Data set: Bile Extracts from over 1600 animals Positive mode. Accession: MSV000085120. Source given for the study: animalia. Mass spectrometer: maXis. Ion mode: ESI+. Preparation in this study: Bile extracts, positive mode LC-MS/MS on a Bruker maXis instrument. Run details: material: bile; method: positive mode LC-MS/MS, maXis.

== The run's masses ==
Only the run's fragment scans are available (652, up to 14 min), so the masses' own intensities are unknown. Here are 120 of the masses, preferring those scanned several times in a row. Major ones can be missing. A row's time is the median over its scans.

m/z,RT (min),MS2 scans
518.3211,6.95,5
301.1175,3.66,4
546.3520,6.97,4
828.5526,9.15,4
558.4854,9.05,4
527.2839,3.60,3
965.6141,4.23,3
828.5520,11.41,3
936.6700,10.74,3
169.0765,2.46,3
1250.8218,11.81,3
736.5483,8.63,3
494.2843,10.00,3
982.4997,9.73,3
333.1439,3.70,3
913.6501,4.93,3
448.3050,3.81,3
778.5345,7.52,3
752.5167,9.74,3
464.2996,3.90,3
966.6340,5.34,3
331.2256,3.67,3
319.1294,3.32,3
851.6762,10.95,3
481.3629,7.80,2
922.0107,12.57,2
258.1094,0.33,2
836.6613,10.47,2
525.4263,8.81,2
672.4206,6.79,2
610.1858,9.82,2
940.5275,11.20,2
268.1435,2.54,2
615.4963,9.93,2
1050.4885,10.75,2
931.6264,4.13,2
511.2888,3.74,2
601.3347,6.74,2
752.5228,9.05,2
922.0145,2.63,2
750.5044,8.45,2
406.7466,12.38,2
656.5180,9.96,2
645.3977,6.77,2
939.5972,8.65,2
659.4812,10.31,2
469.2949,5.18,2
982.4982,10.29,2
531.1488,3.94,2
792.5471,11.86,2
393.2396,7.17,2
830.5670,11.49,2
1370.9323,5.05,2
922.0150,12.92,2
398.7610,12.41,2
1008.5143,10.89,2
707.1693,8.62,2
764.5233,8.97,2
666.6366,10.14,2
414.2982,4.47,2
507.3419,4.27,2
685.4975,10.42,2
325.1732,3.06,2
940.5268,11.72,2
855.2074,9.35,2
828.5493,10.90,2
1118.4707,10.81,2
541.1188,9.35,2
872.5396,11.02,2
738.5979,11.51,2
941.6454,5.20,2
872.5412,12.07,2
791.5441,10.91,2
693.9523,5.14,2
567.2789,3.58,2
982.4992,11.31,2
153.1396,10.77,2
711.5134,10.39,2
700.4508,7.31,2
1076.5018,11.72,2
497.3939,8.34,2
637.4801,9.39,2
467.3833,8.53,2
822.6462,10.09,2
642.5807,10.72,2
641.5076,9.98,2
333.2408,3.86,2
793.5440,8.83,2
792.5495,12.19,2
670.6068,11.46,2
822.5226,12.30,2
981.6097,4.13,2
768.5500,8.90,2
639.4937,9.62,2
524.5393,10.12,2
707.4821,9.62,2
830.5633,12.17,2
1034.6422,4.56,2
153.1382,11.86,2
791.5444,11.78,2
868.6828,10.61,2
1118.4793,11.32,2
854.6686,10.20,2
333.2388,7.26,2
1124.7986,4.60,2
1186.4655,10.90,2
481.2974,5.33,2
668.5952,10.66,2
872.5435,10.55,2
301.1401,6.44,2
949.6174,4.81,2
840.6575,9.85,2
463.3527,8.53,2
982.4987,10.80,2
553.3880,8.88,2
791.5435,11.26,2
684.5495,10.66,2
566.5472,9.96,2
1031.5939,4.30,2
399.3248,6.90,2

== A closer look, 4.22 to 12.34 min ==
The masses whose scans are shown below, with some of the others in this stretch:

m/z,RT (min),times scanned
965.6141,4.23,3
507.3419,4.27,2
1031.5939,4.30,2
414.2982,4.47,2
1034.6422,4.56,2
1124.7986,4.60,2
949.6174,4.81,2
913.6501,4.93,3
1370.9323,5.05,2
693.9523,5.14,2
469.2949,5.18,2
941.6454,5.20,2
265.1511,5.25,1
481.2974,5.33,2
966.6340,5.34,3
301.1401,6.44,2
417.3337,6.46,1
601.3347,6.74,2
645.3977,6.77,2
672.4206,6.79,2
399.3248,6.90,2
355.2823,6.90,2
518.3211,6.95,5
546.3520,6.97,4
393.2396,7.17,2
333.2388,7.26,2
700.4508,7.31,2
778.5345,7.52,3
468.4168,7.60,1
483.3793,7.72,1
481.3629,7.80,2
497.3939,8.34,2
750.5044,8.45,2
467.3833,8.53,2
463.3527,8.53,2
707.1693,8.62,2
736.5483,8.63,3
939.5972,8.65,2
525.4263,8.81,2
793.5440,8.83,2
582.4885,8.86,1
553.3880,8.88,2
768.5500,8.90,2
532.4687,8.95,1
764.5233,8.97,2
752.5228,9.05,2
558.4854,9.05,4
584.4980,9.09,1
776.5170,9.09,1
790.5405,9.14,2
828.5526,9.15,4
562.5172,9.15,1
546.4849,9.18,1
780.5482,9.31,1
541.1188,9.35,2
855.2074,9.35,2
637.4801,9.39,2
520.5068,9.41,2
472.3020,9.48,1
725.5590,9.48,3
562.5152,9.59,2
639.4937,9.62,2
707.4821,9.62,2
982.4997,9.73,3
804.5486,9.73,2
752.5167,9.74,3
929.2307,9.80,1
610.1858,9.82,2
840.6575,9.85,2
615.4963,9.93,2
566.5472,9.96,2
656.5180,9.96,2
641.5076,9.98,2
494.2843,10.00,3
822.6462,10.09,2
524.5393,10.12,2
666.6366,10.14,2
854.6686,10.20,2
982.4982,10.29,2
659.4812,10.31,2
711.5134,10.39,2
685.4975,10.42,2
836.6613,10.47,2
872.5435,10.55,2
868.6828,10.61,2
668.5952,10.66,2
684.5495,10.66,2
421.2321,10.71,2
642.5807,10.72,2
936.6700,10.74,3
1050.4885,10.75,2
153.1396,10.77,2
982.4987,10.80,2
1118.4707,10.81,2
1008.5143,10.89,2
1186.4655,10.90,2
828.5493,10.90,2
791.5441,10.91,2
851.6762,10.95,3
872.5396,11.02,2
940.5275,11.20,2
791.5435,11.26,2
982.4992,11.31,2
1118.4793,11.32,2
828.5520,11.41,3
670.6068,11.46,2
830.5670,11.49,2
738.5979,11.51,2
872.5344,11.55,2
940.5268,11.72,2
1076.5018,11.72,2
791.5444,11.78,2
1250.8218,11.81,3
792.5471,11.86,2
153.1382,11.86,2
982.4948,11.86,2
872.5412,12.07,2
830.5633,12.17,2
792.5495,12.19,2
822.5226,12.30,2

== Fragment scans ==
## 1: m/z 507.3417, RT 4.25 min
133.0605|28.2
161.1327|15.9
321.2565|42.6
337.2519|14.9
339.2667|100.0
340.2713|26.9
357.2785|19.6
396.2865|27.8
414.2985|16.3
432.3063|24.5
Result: C28H47N2O6+; most likely C28H46N2O6 as [M+H]+. No structure assigned. Estimated probability 0.92. Class: Steroids and steroid derivatives.

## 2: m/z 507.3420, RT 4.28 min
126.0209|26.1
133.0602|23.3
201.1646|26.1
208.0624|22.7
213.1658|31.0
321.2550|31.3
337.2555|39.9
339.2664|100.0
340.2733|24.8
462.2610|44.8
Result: C28H47N2O6+; most likely C28H46N2O6 as [M+H]+. No structure assigned. Estimated probability 0.94. Class: Steroids and steroid derivatives.
Ranked candidates for C28H46N2O6 [M+H]+:
CC(CCC(=O)NCC(=O)O)C1CCC2C3C(O)CC4CC(NCC(=O)O)CCC4(C)C3CCC12C 0.15
CC(CCC(=O)NCC(=O)NCC(=O)O)C1CCC2C3CC(O)C4CC(O)CCC4(C)C3CCC12C (in silico) 0.03
none of these 0.82

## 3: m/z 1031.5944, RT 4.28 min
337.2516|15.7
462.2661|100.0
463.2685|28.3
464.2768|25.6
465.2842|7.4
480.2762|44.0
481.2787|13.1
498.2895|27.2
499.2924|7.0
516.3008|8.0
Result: The ion is C52H91N2O14S2+. Estimated probability 1.00.

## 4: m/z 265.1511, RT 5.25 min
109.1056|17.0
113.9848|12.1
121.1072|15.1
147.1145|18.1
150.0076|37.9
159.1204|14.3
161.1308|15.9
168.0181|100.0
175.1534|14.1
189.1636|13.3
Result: No formula scored well. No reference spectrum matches.

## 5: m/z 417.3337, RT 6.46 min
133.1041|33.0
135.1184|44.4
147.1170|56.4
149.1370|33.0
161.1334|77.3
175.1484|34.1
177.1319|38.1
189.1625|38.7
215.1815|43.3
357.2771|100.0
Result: Level 3: related to the [M+H-H2O]+ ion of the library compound, CC(CCC(=O)O)C1CCC2C3CCC4CC(O)CC(O)C4(C)C3CCC12C, with +C3H6 (+42.0470 Da). 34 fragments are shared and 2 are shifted. Ion formula C27H45O3+. The scaffold is a hypothesis.

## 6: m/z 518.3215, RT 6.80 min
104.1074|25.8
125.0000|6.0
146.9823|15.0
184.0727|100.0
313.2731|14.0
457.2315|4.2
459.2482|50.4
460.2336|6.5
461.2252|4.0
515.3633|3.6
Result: The ion is C24H50NNaO7P+. Estimated probability 1.00.

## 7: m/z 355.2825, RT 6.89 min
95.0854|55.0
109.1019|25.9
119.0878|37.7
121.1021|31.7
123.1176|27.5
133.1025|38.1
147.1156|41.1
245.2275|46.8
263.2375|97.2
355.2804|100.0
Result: Tentative: MG 18:2 (C21H38O4, [M+H]+). The chain is known only by its carbons and double bonds.

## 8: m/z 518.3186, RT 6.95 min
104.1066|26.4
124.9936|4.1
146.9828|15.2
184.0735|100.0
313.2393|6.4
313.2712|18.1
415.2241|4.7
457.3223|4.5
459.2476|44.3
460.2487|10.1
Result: The ion is C24H50NNaO7P+. Estimated probability 1.00. Class: Glycerophospholipids.

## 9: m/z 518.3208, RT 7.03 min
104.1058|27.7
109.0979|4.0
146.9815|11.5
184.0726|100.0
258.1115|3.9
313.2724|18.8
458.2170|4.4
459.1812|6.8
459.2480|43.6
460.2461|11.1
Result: The ion is C24H50NNaO7P+. Estimated probability 1.00. Class: Glycerophospholipids.

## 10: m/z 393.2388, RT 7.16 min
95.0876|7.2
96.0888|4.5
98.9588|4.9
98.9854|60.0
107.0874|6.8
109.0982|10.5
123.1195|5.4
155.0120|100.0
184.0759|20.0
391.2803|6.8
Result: The ion is C19H38O6P+. A better scan would help confirm this.

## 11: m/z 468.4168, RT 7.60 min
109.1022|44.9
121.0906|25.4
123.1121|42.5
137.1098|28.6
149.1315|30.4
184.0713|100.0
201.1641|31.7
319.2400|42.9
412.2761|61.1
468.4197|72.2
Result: Fragments with one fitting formula: 109.1022 C8H13+. No formula scored well. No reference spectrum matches.

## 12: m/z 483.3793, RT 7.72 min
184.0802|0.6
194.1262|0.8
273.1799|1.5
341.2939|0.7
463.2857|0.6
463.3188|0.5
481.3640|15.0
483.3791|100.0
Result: Tentative composition C30H52NaO3+.

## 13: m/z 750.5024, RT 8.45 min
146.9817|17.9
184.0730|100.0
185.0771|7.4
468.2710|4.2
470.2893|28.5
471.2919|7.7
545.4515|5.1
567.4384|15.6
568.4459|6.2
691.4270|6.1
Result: The ion is C40H74NNaO8P+. Estimated probability 0.96. Class: Glycerophospholipids.

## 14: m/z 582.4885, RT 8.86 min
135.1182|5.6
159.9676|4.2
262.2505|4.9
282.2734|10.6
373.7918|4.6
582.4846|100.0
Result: Tentative composition C38H64NO3+. A better scan would help confirm this.

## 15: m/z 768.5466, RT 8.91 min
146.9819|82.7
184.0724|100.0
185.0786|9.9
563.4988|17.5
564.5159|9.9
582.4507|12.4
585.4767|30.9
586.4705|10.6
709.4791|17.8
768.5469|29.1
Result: Neutral losses: C3H9N to 709.4791. Tentative composition C43H79NO8P+. Estimated probability 0.52.

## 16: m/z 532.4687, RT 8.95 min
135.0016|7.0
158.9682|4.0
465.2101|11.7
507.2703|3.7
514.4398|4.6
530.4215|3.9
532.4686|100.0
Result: Tentative composition C34H62NO3+. A better scan would help confirm this.

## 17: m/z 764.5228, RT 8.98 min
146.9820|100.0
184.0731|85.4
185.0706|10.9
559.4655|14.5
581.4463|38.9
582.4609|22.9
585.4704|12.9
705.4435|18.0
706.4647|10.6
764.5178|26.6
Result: Tentative composition C43H75NO8P+.

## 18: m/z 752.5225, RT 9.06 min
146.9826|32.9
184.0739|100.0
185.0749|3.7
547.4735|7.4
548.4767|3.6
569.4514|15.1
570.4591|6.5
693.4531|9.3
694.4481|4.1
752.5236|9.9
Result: Tentative composition C42H75NO8P+. Estimated probability 0.50.

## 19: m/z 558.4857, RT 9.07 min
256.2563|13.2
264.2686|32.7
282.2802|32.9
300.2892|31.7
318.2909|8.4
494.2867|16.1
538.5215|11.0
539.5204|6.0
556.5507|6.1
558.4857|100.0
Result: A weak lead: Cer 36:5;O2, C36H63NO3, [M+H]+. Estimated probability 0.59.

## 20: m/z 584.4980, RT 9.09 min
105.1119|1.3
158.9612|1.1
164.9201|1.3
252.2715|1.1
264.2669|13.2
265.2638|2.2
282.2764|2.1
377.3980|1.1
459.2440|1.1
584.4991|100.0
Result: A weak lead: Cer 36:3;O2, C36H67NO3, [M+Na]+. Estimated probability 0.54.

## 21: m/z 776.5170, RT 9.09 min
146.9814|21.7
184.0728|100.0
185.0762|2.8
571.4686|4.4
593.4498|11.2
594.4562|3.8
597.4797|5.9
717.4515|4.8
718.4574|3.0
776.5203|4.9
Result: A weak lead: PC 36:7, C44H74NO8P, [M+H]+. Estimated probability 0.57.

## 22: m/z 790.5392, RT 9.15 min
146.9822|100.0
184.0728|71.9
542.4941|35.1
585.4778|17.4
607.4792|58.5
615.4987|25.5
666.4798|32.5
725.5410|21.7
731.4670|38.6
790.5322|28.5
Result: Neutral losses: C3H9N to 731.4670. C43H78NNaO8P+; most likely C43H78NO8P as [M+Na]+. No structure assigned. A better scan would help confirm this. Estimated probability 0.82.

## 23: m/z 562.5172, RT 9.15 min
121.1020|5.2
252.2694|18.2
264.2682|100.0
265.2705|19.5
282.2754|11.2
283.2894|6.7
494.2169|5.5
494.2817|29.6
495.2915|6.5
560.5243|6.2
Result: Elutes with scan 20, and together they fit one molecule, C36H67NO3, as [M+Na]+ there and [M+H]+ here. Probably Cer 36:3;O2, C36H67NO3, as [M+H]+. A better scan would help confirm this. Estimated probability 0.74.

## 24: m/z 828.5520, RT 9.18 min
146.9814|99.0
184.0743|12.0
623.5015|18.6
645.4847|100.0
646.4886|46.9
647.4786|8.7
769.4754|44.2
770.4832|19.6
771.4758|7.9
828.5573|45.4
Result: The ion is C46H80NNaO8P+. Estimated probability 0.93. Class: Glycerophospholipids. A better scan would help confirm this.

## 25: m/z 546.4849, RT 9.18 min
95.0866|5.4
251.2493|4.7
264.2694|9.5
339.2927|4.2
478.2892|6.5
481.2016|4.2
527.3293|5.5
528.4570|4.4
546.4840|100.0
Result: Tentative composition C35H64NO3+. A better scan would help confirm this.

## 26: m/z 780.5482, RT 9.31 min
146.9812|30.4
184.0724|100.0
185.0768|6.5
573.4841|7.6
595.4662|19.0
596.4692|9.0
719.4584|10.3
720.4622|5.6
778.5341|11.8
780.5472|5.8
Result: The ion is C44H79NO8P+. Estimated probability 0.99. Class: Glycerophospholipids.

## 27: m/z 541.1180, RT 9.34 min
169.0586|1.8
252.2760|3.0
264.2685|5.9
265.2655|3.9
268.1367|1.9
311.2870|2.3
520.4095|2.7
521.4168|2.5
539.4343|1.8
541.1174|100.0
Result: Likely siloxane background ion. A better scan would help confirm this. Estimated probability 0.93.

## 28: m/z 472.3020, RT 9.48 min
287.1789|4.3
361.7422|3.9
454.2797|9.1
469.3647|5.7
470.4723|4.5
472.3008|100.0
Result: Tentative composition C26H43NNaO5+. A better scan would help confirm this.

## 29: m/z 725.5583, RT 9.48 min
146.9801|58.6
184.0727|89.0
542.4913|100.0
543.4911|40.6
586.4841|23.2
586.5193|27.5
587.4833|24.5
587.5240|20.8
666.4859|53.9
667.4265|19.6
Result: Neutral losses: C3H9N to 666.4859. A weak lead: SM 36:4;O2, C41H77N2O6P, [M+H]+. Estimated probability 0.61.

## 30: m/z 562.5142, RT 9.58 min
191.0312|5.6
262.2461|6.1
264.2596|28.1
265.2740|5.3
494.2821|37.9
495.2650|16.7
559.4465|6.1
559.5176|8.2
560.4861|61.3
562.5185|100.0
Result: Tentative composition C36H68NO3+. A better scan would help confirm this. Some main peaks are unassigned, so the spectrum may be mixed.

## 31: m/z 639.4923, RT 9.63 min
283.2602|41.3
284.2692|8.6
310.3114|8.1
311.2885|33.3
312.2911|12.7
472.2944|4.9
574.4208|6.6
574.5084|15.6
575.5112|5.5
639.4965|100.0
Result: Tentative composition C41H67O5+. A better scan would help confirm this.

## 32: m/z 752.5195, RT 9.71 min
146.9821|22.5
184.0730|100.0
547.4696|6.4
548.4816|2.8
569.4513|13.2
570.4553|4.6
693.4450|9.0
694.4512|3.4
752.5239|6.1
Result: A weak lead: PC 34:5, C42H74NO8P, [M+H]+. Estimated probability 0.50.

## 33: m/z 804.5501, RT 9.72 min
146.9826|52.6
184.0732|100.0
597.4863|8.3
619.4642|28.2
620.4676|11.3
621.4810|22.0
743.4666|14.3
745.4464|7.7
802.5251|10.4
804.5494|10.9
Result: Probably PC 38:7, C46H78NO8P, as [M+H]+. Estimated probability 0.88.

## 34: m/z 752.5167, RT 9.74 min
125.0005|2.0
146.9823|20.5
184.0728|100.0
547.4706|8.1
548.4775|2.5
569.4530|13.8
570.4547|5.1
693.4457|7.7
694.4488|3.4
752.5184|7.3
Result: A weak lead: PC 34:5, C42H74NO8P, [M+H]+. Estimated probability 0.50.

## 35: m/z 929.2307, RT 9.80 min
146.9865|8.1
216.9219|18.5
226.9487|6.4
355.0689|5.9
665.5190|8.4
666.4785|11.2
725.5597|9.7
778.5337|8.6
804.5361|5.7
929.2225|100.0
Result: Likely siloxane background ion. A better scan would help confirm this. Estimated probability 0.92.

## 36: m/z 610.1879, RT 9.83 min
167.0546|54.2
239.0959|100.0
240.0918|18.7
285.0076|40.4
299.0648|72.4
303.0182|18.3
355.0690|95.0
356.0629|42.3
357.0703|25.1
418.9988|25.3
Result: Likely siloxane background ion. Estimated probability 0.95.

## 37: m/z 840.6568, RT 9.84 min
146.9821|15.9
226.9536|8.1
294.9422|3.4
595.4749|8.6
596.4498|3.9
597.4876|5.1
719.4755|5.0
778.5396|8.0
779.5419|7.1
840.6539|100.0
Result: Tentative composition C48H90NO10+. A better scan would help confirm this.

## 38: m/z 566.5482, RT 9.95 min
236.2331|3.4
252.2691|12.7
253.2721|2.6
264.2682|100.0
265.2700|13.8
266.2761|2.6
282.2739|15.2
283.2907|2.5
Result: A weak lead: Cer 36:1;O2, C36H71NO3, [M+H]+. A better scan would help confirm this. Estimated probability 0.61.

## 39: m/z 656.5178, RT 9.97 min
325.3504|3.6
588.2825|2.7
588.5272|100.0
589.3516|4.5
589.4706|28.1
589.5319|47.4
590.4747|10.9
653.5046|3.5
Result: Likely inorganic or metal-containing ion. Estimated probability 0.80.

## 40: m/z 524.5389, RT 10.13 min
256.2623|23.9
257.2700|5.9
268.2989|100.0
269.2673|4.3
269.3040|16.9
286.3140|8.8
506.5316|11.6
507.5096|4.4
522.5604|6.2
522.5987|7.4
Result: C34H70NO2+; most likely C34H69NO2 as [M+H]+. No structure assigned. Estimated probability 0.96.

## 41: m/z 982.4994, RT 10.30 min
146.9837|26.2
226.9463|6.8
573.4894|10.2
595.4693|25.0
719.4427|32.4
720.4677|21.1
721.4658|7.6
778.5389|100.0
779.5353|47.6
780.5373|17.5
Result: Tentative composition C47H77NNaO19+. Another ion of the same compound would help confirm this. Estimated probability 0.53.

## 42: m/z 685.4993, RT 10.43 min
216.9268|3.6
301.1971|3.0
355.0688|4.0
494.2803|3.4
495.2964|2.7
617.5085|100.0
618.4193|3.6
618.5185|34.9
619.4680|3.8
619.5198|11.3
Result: Likely inorganic or metal-containing ion. A better scan would help confirm this. Estimated probability 0.78.

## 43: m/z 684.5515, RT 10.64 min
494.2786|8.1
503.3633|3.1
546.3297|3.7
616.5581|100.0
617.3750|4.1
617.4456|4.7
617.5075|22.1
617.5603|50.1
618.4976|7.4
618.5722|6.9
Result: Likely inorganic or metal-containing ion. Estimated probability 0.80.

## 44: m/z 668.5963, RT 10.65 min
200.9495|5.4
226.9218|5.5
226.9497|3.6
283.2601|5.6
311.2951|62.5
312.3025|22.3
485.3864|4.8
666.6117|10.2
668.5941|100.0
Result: Tentative composition C44H78NO3+. A better scan would help confirm this. Estimated probability 0.71.

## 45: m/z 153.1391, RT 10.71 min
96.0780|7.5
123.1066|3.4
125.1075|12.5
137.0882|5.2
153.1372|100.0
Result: Neutral losses: C2H4 to 125.1075. Tentative composition C9H17N2+.

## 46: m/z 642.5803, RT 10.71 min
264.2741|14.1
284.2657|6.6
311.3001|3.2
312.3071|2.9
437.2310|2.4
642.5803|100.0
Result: Tentative composition C42H76NO3+.

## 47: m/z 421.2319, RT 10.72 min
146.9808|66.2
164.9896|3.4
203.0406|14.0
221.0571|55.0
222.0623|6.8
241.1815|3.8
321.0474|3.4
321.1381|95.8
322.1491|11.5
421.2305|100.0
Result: C18H39NaO7P+; most likely C18H39O7P as [M+Na]+. No structure assigned.

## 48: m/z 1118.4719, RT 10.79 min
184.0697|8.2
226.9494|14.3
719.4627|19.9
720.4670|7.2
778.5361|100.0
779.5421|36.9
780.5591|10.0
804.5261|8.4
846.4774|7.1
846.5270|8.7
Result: Tentative composition C45H83N7O17P3S+.

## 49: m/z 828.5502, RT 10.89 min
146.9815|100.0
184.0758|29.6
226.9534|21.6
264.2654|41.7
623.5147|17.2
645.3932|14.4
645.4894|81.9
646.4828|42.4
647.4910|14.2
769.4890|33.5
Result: Tentative composition C46H80NNaO8P+. Estimated probability 0.56. Class: Glycerophospholipids.

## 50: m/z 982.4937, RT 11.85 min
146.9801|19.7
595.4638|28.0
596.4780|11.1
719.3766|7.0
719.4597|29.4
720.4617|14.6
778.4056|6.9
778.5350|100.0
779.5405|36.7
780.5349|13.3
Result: Tentative composition C47H77NNaO19+. Another ion of the same compound would help confirm this. Estimated probability 0.76.

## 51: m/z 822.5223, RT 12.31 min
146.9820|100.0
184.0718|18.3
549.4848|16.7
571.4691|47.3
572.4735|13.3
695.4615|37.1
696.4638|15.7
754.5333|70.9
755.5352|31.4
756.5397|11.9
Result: The ion is C45H77NO10P+. Estimated probability 0.90. Class: Glycerophospholipids. A better scan would help confirm this.

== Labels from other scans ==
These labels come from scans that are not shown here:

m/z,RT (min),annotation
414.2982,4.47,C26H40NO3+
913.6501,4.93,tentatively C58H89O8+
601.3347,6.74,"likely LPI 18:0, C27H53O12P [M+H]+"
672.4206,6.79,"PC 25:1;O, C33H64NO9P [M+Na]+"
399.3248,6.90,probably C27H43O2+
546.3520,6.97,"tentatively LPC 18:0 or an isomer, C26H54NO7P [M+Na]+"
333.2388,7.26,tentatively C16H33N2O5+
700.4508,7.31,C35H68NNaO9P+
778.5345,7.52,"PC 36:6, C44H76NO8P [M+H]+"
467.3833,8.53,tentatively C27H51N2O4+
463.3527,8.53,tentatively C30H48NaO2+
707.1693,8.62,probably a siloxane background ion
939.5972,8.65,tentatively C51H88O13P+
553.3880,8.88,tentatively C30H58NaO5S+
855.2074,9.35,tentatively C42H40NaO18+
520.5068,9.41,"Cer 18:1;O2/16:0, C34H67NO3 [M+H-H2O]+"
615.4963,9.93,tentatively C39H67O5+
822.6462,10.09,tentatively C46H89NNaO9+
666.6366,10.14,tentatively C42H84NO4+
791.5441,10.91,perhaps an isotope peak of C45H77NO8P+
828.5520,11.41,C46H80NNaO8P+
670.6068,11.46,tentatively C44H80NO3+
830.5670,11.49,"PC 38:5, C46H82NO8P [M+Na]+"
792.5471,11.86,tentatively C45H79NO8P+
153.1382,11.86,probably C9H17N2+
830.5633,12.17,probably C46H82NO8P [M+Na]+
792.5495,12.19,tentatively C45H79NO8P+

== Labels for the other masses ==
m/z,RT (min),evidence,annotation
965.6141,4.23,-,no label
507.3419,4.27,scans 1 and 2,probably C28H46N2O6 [M+H]+
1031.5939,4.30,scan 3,C52H91N2O14S2+
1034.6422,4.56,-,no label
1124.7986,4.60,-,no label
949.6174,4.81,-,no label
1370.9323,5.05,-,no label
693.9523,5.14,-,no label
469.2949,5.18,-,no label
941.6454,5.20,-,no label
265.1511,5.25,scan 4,no label
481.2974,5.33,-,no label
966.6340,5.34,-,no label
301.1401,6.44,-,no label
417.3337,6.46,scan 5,C27H45O3+
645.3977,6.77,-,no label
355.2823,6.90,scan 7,"tentatively MG 18:2 or an isomer, C21H38O4 [M+H]+"
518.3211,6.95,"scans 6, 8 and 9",C24H50NNaO7P+
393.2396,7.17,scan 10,probably C19H38O6P+
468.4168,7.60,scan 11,no label
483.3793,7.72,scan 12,tentatively C30H52NaO3+
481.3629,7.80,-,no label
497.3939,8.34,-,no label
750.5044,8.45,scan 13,C40H74NNaO8P+
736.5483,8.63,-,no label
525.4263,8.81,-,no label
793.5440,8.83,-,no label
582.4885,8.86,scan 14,tentatively C38H64NO3+
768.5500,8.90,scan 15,tentatively C43H79NO8P+
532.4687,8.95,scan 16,tentatively C34H62NO3+
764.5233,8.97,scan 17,tentatively C43H75NO8P+
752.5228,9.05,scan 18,tentatively C42H75NO8P+
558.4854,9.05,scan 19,"tentatively Cer 36:5;O2, C36H63NO3 [M+H]+"
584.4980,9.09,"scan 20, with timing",probably [M+Na]+ of the molecule that gives 562.5172 (likely Cer 36:3;O2)
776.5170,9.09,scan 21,"tentatively PC 36:7, C44H74NO8P [M+H]+"
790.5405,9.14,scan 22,probably C43H78NO8P [M+Na]+
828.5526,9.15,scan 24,probably C46H80NNaO8P+
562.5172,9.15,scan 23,"likely Cer 36:3;O2, C36H67NO3 [M+H]+"
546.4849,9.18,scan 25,tentatively C35H64NO3+
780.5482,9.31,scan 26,C44H79NO8P+
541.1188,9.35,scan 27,probably a siloxane background ion
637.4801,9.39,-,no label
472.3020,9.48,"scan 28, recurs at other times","tentatively C26H43NNaO5+ (perhaps background, or a peak's tail)"
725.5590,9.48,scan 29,"tentatively SM 36:4;O2, C41H77N2O6P [M+H]+"
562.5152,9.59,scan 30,tentatively C36H68NO3+ (the spectrum may be mixed)
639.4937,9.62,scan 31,tentatively C41H67O5+
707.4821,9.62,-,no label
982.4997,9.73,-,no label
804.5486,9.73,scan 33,"likely PC 38:7, C46H78NO8P [M+H]+"
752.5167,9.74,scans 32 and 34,"tentatively PC 34:5, C42H74NO8P [M+H]+"
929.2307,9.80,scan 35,probably a siloxane background ion
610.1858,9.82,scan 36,probably a siloxane background ion
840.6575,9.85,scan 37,tentatively C48H90NO10+
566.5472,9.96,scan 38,"tentatively Cer 36:1;O2, C36H71NO3 [M+H]+"
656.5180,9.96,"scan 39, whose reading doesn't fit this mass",no label
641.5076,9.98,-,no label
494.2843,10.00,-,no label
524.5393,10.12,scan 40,probably C34H69NO2 [M+H]+
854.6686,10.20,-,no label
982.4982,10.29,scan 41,tentatively C47H77NNaO19+
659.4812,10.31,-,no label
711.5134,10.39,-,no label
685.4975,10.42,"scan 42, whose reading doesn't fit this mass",no label
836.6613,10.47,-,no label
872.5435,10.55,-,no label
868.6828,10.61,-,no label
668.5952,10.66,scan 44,tentatively C44H78NO3+
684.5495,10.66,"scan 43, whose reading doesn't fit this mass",no label
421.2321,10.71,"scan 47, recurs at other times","probably C18H39O7P [M+Na]+ (perhaps background, or a peak's tail)"
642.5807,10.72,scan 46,tentatively C42H76NO3+
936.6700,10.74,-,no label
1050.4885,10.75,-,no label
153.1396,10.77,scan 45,tentatively C9H17N2+
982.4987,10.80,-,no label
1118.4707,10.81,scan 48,tentatively C45H83N7O17P3S+
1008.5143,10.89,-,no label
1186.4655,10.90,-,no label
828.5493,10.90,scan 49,tentatively C46H80NNaO8P+
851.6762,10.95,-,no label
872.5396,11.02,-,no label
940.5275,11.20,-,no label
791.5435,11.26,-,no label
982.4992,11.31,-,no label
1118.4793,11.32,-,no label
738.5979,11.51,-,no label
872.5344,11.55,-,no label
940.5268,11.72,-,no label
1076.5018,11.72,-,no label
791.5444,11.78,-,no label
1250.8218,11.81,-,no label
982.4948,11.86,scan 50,tentatively C47H77NNaO19+
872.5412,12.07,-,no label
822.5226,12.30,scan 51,probably C45H77NO10P+

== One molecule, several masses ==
- At 9.15 min, 2 masses probably come from one molecule, likely Cer 36:3;O2 (C36H67NO3): 562.5172 [M+H]+ and 584.4980 [M+Na]+.